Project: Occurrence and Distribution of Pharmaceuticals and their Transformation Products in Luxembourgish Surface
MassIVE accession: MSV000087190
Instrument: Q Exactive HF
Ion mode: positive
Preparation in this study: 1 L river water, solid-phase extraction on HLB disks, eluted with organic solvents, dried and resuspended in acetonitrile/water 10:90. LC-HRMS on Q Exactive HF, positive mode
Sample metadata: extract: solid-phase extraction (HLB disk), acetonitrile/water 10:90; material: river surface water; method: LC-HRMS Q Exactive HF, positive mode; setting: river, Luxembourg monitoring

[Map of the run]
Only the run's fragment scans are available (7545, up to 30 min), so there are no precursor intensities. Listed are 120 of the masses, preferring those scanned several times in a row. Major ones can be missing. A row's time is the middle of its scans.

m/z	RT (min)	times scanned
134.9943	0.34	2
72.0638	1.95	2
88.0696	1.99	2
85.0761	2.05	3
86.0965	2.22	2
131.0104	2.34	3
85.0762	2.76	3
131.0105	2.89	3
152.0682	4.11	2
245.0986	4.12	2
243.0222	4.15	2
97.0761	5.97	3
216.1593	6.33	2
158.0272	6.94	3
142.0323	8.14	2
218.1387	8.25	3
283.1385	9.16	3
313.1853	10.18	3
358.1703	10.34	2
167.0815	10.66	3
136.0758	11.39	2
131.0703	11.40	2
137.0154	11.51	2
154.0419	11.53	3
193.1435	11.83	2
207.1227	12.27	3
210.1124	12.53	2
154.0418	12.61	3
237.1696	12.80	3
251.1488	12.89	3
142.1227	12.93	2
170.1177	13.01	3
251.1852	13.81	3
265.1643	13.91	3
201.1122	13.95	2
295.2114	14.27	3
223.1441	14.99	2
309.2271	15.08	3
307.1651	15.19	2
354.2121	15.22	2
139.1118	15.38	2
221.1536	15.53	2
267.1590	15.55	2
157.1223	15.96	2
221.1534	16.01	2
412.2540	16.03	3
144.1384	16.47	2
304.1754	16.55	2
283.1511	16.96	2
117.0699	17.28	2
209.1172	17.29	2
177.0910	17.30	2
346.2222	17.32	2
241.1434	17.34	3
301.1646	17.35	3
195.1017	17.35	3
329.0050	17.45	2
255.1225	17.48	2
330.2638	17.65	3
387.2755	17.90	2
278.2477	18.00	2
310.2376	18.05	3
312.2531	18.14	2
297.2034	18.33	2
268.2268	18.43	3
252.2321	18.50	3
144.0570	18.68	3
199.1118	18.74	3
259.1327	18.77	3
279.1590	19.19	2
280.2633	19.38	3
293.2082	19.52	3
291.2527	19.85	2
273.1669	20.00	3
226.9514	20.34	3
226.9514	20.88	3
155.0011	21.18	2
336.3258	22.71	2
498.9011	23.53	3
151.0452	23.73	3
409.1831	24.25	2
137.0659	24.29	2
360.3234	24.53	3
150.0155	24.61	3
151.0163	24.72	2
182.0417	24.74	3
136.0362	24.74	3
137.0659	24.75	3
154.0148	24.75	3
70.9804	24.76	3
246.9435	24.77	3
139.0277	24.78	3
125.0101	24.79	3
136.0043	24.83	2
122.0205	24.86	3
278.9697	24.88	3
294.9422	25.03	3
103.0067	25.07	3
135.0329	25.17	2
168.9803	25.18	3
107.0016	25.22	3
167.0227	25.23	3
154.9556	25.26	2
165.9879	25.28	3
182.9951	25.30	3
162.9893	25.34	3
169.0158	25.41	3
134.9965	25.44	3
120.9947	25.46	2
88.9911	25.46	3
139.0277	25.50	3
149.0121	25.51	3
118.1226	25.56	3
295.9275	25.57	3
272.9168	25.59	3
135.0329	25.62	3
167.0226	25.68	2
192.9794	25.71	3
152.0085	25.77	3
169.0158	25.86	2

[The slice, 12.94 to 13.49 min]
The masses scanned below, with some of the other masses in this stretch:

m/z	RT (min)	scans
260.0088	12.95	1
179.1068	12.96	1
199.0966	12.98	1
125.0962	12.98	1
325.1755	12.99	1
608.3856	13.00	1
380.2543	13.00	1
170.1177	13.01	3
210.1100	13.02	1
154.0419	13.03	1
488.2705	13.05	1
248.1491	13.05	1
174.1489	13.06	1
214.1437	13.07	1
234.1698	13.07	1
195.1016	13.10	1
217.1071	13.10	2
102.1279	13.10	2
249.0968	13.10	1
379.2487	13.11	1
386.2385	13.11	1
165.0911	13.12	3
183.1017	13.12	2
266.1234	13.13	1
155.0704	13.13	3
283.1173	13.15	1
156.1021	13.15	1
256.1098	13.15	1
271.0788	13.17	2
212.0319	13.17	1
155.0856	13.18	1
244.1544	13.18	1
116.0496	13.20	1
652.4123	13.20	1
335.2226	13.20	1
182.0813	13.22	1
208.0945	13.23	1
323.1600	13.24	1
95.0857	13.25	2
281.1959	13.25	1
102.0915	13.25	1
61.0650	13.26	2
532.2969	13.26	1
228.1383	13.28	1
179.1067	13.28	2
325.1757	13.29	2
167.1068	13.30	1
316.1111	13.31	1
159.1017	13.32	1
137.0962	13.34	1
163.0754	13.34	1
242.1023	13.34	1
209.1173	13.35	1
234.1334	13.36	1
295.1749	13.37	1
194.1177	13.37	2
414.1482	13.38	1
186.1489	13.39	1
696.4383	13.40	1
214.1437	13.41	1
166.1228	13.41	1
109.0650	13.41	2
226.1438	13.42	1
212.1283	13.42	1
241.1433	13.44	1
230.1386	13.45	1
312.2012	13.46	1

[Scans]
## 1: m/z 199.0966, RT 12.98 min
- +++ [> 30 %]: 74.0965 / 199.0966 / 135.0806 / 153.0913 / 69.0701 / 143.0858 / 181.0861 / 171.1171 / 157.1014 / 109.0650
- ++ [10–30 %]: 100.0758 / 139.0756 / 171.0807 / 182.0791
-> Neutral losses: H2O to 181.0861, CH2O2 to 153.0913, C2H4O2 to 139.0756, CH2O2 + H2O to 135.0806. Fragments with one fitting formula: 69.0701 C5H9+.

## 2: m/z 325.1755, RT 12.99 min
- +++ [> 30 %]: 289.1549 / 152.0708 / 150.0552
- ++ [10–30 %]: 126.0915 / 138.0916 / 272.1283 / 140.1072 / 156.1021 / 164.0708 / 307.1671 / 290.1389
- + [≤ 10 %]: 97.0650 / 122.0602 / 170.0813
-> Ion C16H25N2O5+, likely [M+H]+ of C16H24N2O5; structure open.
Assigned peaks: 97.0650: C6H9O+; 122.0602: C7H8NO+; 126.0915: C7H12NO+; 138.0916: C8H12NO+; 140.1072: C8H14NO+; 150.0552: C8H8NO2+; 152.0708: C8H10NO2+; 156.1021: C8H14NO2+; 164.0708: C9H10NO2+; 170.0813: C8H12NO3+; 272.1283: C16H18NO3+ loss of 2 H2O + NH3; 289.1549: C16H21N2O3+ loss of 2 H2O; 290.1389: C16H20NO4+ loss of H2O + NH3; 307.1671: C16H23N2O4+ loss of H2O

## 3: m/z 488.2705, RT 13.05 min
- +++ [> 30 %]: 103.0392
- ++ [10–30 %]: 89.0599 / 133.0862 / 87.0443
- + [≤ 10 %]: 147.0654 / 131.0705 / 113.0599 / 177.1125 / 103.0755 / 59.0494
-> Ion C20H42NO12+, likely [M+NH4]+ of C20H38O12; structure open. Class: Carboxylic acids and derivatives.
Ranked candidates for C20H38O12 [M+NH4]+: CCOC(=O)COCCOCCOCCOCCOCCOCCOCCOCC(=O)O (in silico) 0.15; COC(=O)CCOCCOCCOCCOCCOCCOCCOCCOCC(=O)O 0.13; COC(=O)COCCOCCOCCOCCOCCOCCOCCOCC(=O)OC 0.04; CC(=O)OCCOCCOCCOCCOCCOCCOCCOCCOCC(=O)O 0.03; something else 0.65
Assigned peaks: 59.0494: C3H7O+; 87.0443: C4H7O2+; 89.0599: C4H9O2+; 103.0392: C4H7O3+; 103.0755: C5H11O2+; 113.0599: C6H9O2+; 131.0705: C6H11O3+; 133.0862: C6H13O3+; 147.0654: C6H11O4+; 177.1125: C8H17O4+

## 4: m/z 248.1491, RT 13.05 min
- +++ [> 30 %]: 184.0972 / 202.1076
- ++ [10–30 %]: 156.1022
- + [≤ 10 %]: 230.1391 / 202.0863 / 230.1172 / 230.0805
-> Ion C11H22NO5+, likely [M+H]+ of C11H21NO5; structure open.
Assigned peaks: 156.1022: C8H14NO2+ loss of C3H8O3; 184.0972: C9H14NO3+; 202.1076: C9H16NO4+ loss of C2H6O; 230.1391: C11H20NO4+ loss of H2O

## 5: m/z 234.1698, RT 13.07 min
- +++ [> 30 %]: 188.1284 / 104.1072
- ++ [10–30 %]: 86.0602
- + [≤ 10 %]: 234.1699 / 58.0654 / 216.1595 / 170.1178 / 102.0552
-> Ion formula C11H24NO4+; adduct and structure open. Class: Organooxygen compounds.
Assigned peaks: 58.0654: C3H8N+; 86.0602: C4H8NO+; 102.0552: C4H8NO2+; 104.1072: C5H14NO+; 170.1178: C9H16NO2+; 188.1284: C9H18NO3+ loss of C2H6O; 216.1595: C11H22NO3+ loss of H2O; 234.1699: precursor

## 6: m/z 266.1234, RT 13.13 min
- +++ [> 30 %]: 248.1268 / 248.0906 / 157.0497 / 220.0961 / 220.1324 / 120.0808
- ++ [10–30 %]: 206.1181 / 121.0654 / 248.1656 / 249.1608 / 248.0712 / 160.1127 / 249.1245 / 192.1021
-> Best ion formula, uncertain: C10H20NO7+. This spectrum alone may not be enough to confirm it.

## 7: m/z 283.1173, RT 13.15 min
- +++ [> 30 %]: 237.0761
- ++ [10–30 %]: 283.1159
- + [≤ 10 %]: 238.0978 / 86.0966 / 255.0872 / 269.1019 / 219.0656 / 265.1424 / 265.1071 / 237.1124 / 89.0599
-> Ion C14H19O6+, likely [M+H]+ of C14H18O6; structure open.
Assigned peaks: 89.0599: C4H9O2+; 219.0656: C12H11O4+; 237.0761: C12H13O5+ loss of C2H6O; 237.1124: C13H17O4+ loss of CH2O2; 255.0872: C12H15O6+ loss of C2H4; 265.1071: C14H17O5+ loss of H2O; 269.1019: C13H17O6+ loss of CH2; 283.1159: precursor

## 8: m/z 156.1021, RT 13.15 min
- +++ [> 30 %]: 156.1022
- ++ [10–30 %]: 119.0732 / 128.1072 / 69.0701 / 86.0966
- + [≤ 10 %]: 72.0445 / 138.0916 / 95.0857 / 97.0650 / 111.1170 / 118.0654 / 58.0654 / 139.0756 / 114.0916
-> [M+H]+ of C8H13NO2, probably Bemegride, CCC1(C)CC(=O)NC(=O)C1.
Ranked candidates for C8H13NO2 [M+H]+: Bemegride, CCC1(C)CC(=O)NC(=O)C1 0.77; something else 0.23
Assigned peaks: 58.0654: C3H8N+ loss of C5H6O2; 69.0701: C5H9+ loss of C3H5NO2; 72.0445: C3H6NO+ loss of C5H8O; 86.0966: C5H12N+ loss of C3H2O2; 95.0857: C7H11+ loss of CH3NO2; 97.0650: C6H9O+ loss of C2H5NO; 114.0916: C6H12NO+ loss of C2H2O; 119.0732: C8H9N+•; 128.1072: C7H14NO+ loss of CO; 138.0916: C8H12NO+ loss of H2O; 139.0756: C8H11O2+ loss of NH3; 156.1022: precursor

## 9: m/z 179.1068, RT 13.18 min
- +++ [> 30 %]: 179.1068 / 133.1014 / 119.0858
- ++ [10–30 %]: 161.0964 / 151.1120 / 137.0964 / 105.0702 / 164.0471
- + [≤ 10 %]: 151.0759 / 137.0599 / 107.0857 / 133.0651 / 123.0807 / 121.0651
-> Ion C11H15O2+, likely [M+H]+ of C11H14O2; structure open.
Ranked candidates: Loliolide, CC1(C)CC(O)CC2(C)OC(=O)C=C12 as [M+H-H2O]+ 0.19; 4a,7-dimethyl-6,8a-dihydro-5H-chromen-2-one, CC1=CC2OC(=O)C=CC2(C)CC1 as [M+H]+ 0.04; something else 0.77
Assigned peaks: 105.0702: C8H9+ loss of C3H6O2; 107.0857: C8H11+ loss of C3H4O2; 119.0858: C9H11+ loss of C2H4O2; 121.0651: C8H9O+ loss of C3H6O; 123.0807: C8H11O+ loss of C3H4O; 133.0651: C9H9O+ loss of C2H6O; 133.1014: C10H13+ loss of CH2O2; 137.0599: C8H9O2+ loss of C3H6; 137.0964: C9H13O+ loss of C2H2O; 151.0759: C9H11O2+ loss of C2H4; 151.1120: C10H15O+ loss of CO; 161.0964: C11H13O+ loss of H2O; 179.1068: precursor

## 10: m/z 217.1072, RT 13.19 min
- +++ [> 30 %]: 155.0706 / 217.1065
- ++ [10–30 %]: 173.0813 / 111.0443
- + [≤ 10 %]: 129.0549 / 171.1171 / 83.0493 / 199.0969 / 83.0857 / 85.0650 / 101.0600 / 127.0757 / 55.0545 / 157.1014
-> Ion formula C10H17O5+; adduct and structure open.
Assigned peaks: 55.0545: C4H7+; 83.0493: C5H7O+; 83.0857: C6H11+; 85.0650: C5H9O+; 101.0600: C5H9O2+; 111.0443: C6H7O2+; 127.0757: C7H11O2+ loss of C3H6O3; 129.0549: C6H9O3+ loss of C4H8O2; 155.0706: C8H11O3+ loss of C2H6O2; 173.0813: C8H13O4+ loss of C2H4O; 199.0969: C10H15O4+ loss of H2O; 217.1065: precursor

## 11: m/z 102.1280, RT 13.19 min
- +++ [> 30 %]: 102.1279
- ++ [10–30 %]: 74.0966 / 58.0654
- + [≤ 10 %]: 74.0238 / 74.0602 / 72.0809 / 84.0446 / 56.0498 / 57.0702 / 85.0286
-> Ion C6H16N+, likely [M+H]+ of C6H15N; structure open. Class: Organonitrogen compounds.
Ranked candidates for C6H15N [M+H]+: Triethylamine, CCN(CC)CC 0.57; hexylamine, CCCCCCN 0.04; something else 0.39
Assigned peaks: 57.0702: C4H9+ loss of C2H7N; 58.0654: C3H8N+ loss of C3H8; 72.0809: C4H10N+ loss of C2H6; 74.0966: C4H12N+ loss of C2H4; 102.1279: precursor

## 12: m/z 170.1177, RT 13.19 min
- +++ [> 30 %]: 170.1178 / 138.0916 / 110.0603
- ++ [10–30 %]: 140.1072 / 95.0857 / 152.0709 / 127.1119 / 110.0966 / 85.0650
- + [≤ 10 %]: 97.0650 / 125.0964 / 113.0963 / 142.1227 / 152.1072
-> Ion formula C9H16NO2+; adduct and structure open.
Assigned peaks: 85.0650: C5H9O+ loss of C4H7NO; 95.0857: C7H11+ loss of C2H5NO2; 97.0650: C6H9O+ loss of C3H7NO; 110.0603: C6H8NO+ loss of C3H8O; 110.0966: C7H12N+ loss of C2H4O2; 113.0963: C7H13O+ loss of C2H3NO; 125.0964: C8H13O+ loss of CH3NO; 127.1119: C8H15O+ loss of HNCO; 138.0916: C8H12NO+ loss of CH4O; 140.1072: C8H14NO+ loss of CH2O; 142.1227: C8H16NO+ loss of CO; 152.1072: C9H14NO+ loss of H2O; 170.1178: precursor

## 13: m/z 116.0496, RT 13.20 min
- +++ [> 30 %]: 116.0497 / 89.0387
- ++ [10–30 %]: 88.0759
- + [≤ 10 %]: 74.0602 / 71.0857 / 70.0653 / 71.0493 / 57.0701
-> Ion formula C8H6N+; adduct and structure open.
Assigned peaks: 89.0387: C7H5+ loss of HCN; 116.0497: precursor

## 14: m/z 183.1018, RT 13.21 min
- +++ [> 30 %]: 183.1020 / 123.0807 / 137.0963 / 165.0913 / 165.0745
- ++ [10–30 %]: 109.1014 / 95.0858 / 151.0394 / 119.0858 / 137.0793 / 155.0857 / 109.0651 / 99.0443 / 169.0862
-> Ion formula C10H15O3+; adduct and structure open.
Assigned peaks: 95.0858: C7H11+ loss of C3H4O3; 99.0443: C5H7O2+ loss of C5H8O; 109.0651: C7H9O+ loss of C3H6O2; 109.1014: C8H13+ loss of C2H2O3; 119.0858: C9H11+ loss of CH2O2 + H2O; 123.0807: C8H11O+ loss of C2H4O2; 137.0963: C9H13O+ loss of CH2O2; 165.0913: C10H13O2+ loss of H2O; 169.0862: C9H13O3+ loss of CH2; 183.1020: precursor

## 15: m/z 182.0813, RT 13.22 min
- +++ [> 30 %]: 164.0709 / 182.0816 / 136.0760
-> Ion formula C9H12NO3+; adduct and structure open.
Assigned peaks: 136.0760: C8H10NO+ loss of CH2O2; 164.0709: C9H10NO2+ loss of H2O; 182.0816: precursor

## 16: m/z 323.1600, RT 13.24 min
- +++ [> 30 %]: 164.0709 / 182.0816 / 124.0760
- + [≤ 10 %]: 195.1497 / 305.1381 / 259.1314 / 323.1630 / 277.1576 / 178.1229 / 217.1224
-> Best ion formula, uncertain: C16H23N2O5+.
Assigned peaks: 124.0760: C7H10NO+; 164.0709: C9H10NO2+; 178.1229: C11H16NO+; 182.0816: C9H12NO3+; 195.1497: C11H19N2O+; 217.1224: C14H17O2+; 323.1630: precursor

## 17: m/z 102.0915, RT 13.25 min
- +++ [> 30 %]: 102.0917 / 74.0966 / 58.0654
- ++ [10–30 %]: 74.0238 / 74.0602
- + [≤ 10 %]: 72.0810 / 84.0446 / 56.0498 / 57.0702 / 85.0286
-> Ion formula C5H12NO+; adduct and structure open.
Assigned peaks: 56.0498: C3H6N+ loss of C2H6O; 57.0702: C4H9+ loss of CH3NO; 58.0654: C3H8N+ loss of C2H4O; 72.0810: C4H10N+ loss of CH2O; 74.0602: C3H8NO+ loss of C2H4; 74.0966: C4H12N+ loss of CO; 102.0917: precursor

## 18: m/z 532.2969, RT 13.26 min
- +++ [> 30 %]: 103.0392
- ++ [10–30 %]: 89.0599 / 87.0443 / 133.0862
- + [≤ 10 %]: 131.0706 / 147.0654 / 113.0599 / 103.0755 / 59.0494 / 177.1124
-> Ion C22H46NO13+, likely [M+NH4]+ of C22H42O13; structure open. Class: Carboxylic acids and derivatives.
Ranked candidates for C22H42O13 [M+NH4]+: COC(=O)CCOCCOCCOCCOCCOCCOCCOCCOCCOCC(=O)O 0.26; O=CCOCCOCCOCCOCCOCCOCCOCCOCCOCCOCC(=O)O 0.14; CC(=O)OCCOCCOCCOCCOCCOCCOCCOCCOCCOCC(=O)O 0.09; something else 0.51
Assigned peaks: 59.0494: C3H7O+; 87.0443: C4H7O2+; 89.0599: C4H9O2+; 103.0392: C4H7O3+; 103.0755: C5H11O2+; 113.0599: C6H9O2+; 131.0706: C6H11O3+; 133.0862: C6H13O3+; 147.0654: C6H11O4+; 177.1124: C8H17O4+

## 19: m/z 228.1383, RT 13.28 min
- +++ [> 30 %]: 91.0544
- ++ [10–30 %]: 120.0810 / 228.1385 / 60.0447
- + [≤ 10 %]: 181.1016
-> Ion C15H18NO+, likely [M+H]+ of C15H17NO; structure open. Class: Benzene and substituted derivatives.
Assigned peaks: 60.0447: C2H6NO+; 91.0544: C7H7+; 120.0810: C8H10N+; 181.1016: C14H13+ loss of CH5NO; 228.1385: precursor

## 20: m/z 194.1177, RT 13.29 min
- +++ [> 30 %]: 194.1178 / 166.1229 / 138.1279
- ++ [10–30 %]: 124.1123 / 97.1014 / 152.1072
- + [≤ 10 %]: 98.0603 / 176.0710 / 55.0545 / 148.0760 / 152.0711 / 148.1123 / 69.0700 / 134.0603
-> Ion formula C11H16NO2+; adduct and structure open.
Assigned peaks: 55.0545: C4H7+; 69.0700: C5H9+; 97.1014: C7H13+ loss of C4H3NO2; 98.0603: C5H8NO+ loss of C6H8O; 124.1123: C8H14N+ loss of C3H2O2; 134.0603: C8H8NO+ loss of C3H8O; 138.1279: C9H16N+ loss of C2O2; 148.0760: C9H10NO+ loss of C2H6O; 148.1123: C10H14N+ loss of CH2O2; 152.0711: C8H10NO2+ loss of C3H6; 152.1072: C9H14NO+ loss of C2H2O; 166.1229: C10H16NO+ loss of CO; 194.1178: precursor

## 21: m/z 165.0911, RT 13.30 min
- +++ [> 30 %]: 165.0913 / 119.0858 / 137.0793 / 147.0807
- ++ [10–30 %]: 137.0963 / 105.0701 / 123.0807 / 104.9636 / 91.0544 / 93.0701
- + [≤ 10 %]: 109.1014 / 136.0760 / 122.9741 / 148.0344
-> Ion formula C10H13O2+; adduct and structure open.
Assigned peaks: 91.0544: C7H7+ loss of C3H6O2; 93.0701: C7H9+ loss of C3H4O2; 105.0701: C8H9+ loss of C2H4O2; 109.1014: C8H13+ loss of C2O2; 119.0858: C9H11+ loss of CH2O2; 123.0807: C8H11O+ loss of C2H2O; 137.0963: C9H13O+ loss of CO; 147.0807: C10H11O+ loss of H2O; 165.0913: precursor

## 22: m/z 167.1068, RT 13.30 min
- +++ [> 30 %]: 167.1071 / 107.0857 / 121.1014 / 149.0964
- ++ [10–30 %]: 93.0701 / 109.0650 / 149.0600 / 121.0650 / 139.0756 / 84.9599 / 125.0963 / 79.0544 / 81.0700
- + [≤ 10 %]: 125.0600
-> Ion formula C10H15O2+; adduct and structure open.
Assigned peaks: 79.0544: C6H7+ loss of C4H8O2; 81.0700: C6H9+ loss of C4H6O2; 93.0701: C7H9+ loss of C3H6O2; 107.0857: C8H11+ loss of C2H4O2; 109.0650: C7H9O+ loss of C3H6O; 121.0650: C8H9O+ loss of C2H6O; 121.1014: C9H13+ loss of CH2O2; 125.0600: C7H9O2+ loss of C3H6; 125.0963: C8H13O+ loss of C2H2O; 139.0756: C8H11O2+ loss of C2H4; 149.0964: C10H13O+ loss of H2O; 167.1071: precursor

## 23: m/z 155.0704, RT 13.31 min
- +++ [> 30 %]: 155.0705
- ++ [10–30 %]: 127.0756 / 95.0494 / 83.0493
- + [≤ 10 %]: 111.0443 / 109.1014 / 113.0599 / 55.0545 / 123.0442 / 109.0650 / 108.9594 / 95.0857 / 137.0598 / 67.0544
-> Ion formula C8H11O3+; adduct and structure open.
Assigned peaks: 55.0545: C4H7+; 67.0544: C5H7+ loss of C3H4O3; 83.0493: C5H7O+ loss of C3H4O2; 95.0494: C6H7O+ loss of C2H4O2; 109.0650: C7H9O+ loss of CH2O2; 111.0443: C6H7O2+ loss of C2H4O; 113.0599: C6H9O2+ loss of C2H2O; 123.0442: C7H7O2+ loss of CH4O; 127.0756: C7H11O2+ loss of CO; 137.0598: C8H9O2+ loss of H2O; 155.0705: precursor

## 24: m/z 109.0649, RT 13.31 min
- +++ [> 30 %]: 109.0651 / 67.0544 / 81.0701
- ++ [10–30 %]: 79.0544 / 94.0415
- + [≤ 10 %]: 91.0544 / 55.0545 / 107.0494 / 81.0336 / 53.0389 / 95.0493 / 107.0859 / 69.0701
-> Ion formula C7H9O+; adduct and structure open.
Assigned peaks: 53.0389: C4H5+ loss of C3H4O; 55.0545: C4H7+ loss of C3H2O; 67.0544: C5H7+ loss of C2H2O; 79.0544: C6H7+ loss of CH2O; 81.0336: C5H5O+ loss of C2H4; 81.0701: C6H9+ loss of CO; 91.0544: C7H7+ loss of H2O; 94.0415: C6H6O+•; 95.0493: C6H7O+ loss of CH2; 109.0651: precursor

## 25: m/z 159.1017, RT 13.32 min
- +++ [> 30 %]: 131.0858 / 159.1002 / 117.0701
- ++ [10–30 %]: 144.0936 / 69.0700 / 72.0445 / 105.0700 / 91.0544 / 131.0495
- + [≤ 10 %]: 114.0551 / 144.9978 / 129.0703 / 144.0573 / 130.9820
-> Ion C8H15O3+, likely [M+H]+ of C8H14O3; structure open.

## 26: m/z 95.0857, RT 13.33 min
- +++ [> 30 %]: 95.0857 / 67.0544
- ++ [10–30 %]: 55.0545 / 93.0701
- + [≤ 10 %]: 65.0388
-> Ion formula C7H11+; adduct and structure open.
Assigned peaks: 55.0545: C4H7+ loss of C3H4; 65.0388: C5H5+ loss of C2H6; 67.0544: C5H7+ loss of C2H4; 95.0857: precursor

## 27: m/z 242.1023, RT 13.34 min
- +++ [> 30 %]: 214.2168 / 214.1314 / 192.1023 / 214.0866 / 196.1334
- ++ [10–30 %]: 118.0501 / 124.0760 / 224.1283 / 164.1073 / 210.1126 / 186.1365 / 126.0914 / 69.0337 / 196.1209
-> Ion formula C11H16NO5+; adduct and structure open. A better scan would help confirm this.

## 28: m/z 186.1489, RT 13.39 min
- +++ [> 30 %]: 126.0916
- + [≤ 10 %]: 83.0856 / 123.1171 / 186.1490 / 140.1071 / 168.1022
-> Ion formula C10H20NO2+; adduct and structure open.
Assigned peaks: 83.0856: C6H11+; 123.1171: C9H15+ loss of CH5NO2; 126.0916: C7H12NO+ loss of C3H8O; 140.1071: C8H14NO+ loss of C2H6O; 186.1490: precursor

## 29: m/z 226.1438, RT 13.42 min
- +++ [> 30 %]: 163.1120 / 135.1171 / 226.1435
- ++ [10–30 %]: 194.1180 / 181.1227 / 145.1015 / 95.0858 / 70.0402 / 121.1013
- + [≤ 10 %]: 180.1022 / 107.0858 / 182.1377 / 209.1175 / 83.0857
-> Ion formula C12H20NO3+; adduct and structure open.
Assigned peaks: 83.0857: C6H11+; 95.0858: C7H11+; 107.0858: C8H11+; 121.1013: C9H13+; 135.1171: C10H15+ loss of C2H5NO3; 145.1015: C11H13+; 163.1120: C11H15O+ loss of CH5NO2; 180.1022: C10H14NO2+ loss of C2H6O; 181.1227: C11H17O2+ loss of CH3NO; 194.1180: C11H16NO2+ loss of CH4O; 209.1175: C12H17O3+ loss of NH3; 226.1435: precursor

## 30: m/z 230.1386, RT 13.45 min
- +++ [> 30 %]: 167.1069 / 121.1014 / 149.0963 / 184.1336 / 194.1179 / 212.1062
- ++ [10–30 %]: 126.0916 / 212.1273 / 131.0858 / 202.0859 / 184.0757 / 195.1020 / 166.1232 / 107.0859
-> Ion C11H20NO4+, likely [M+H]+ of C11H19NO4; structure open.
Assigned peaks: 107.0859: C8H11+; 121.1014: C9H13+; 126.0916: C7H12NO+; 131.0858: C10H11+; 149.0963: C10H13O+; 166.1232: C10H16NO+ loss of CH2O2 + H2O; 167.1069: C10H15O2+ loss of CH5NO2; 184.1336: C10H18NO2+ loss of CH2O2; 194.1179: C11H16NO2+ loss of 2 H2O; 195.1020: C11H15O3+ loss of H2O + NH3; 212.1273: C11H18NO3+ loss of H2O

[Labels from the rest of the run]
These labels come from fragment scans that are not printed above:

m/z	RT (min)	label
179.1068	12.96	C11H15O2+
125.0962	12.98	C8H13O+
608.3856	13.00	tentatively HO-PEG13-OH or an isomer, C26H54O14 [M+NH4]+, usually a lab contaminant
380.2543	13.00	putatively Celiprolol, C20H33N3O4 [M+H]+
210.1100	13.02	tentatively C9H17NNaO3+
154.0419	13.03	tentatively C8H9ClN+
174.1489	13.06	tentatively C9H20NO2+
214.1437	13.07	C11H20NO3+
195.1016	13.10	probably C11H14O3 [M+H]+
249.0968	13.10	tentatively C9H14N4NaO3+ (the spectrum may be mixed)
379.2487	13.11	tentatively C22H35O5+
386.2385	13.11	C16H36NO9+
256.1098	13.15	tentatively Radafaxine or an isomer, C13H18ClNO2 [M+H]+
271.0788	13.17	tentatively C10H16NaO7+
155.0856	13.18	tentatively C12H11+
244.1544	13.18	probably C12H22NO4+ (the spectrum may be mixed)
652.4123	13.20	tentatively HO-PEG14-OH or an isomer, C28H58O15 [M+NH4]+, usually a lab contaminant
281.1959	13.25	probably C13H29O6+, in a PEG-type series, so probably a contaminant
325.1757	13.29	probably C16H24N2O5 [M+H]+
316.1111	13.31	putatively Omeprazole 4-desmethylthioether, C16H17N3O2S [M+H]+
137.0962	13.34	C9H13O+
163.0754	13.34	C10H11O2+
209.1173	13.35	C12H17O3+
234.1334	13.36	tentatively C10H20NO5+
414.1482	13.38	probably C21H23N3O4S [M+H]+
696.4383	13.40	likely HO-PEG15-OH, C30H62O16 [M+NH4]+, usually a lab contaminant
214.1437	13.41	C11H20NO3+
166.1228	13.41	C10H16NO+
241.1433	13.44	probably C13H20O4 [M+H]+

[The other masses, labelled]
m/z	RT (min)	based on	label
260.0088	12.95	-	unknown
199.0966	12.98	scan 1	unknown
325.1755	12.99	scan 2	probably C16H24N2O5 [M+H]+
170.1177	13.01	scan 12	C9H16NO2+
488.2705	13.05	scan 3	probably C20H38O12 [M+NH4]+
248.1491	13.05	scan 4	probably C11H21NO5 [M+H]+
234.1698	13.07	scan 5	C11H24NO4+
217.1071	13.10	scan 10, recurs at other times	C10H17O5+ (perhaps background, or a peak's tail)
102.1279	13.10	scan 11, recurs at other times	probably C6H15N [M+H]+ (perhaps background, or a peak's tail)
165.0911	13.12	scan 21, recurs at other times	C10H13O2+ (perhaps background, or a peak's tail)
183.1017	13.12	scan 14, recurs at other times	C10H15O3+ (perhaps background, or a peak's tail)
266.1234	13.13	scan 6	tentatively C10H20NO7+
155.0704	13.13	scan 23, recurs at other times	C8H11O3+ (perhaps background, or a peak's tail)
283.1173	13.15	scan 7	probably C14H18O6 [M+H]+
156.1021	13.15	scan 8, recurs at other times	likely Bemegride, C8H13NO2 [M+H]+ (perhaps background, or a peak's tail)
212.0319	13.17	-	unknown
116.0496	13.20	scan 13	C8H6N+
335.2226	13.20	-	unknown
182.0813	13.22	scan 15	C9H12NO3+
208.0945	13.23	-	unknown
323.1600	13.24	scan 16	tentatively C16H23N2O5+
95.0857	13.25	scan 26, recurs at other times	C7H11+ (perhaps background, or a peak's tail)
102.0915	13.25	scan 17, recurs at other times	C5H12NO+ (perhaps background, or a peak's tail)
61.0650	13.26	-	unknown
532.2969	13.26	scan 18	probably C22H42O13 [M+NH4]+
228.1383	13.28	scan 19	probably C15H17NO [M+H]+
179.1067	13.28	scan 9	probably C11H14O2 [M+H]+
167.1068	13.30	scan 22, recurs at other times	C10H15O2+ (perhaps background, or a peak's tail)
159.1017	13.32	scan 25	probably C8H14O3 [M+H]+
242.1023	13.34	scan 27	probably C11H16NO5+
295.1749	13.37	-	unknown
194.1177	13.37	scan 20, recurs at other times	C11H16NO2+ (perhaps background, or a peak's tail)
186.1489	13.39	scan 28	C10H20NO2+
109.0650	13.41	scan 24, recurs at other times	C7H9O+ (perhaps background, or a peak's tail)
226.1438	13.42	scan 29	C12H20NO3+
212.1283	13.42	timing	probably [M+H-H2O]+ of the molecule that gives 230.1386 (C11H19NO4)
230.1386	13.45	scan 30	probably C11H19NO4 [M+H]+
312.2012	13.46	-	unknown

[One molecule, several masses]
- At 13.45 min, 2 masses probably come from one molecule, C11H19NO4: 230.1386 [M+H]+ and 212.1283 [M+H-H2O]+.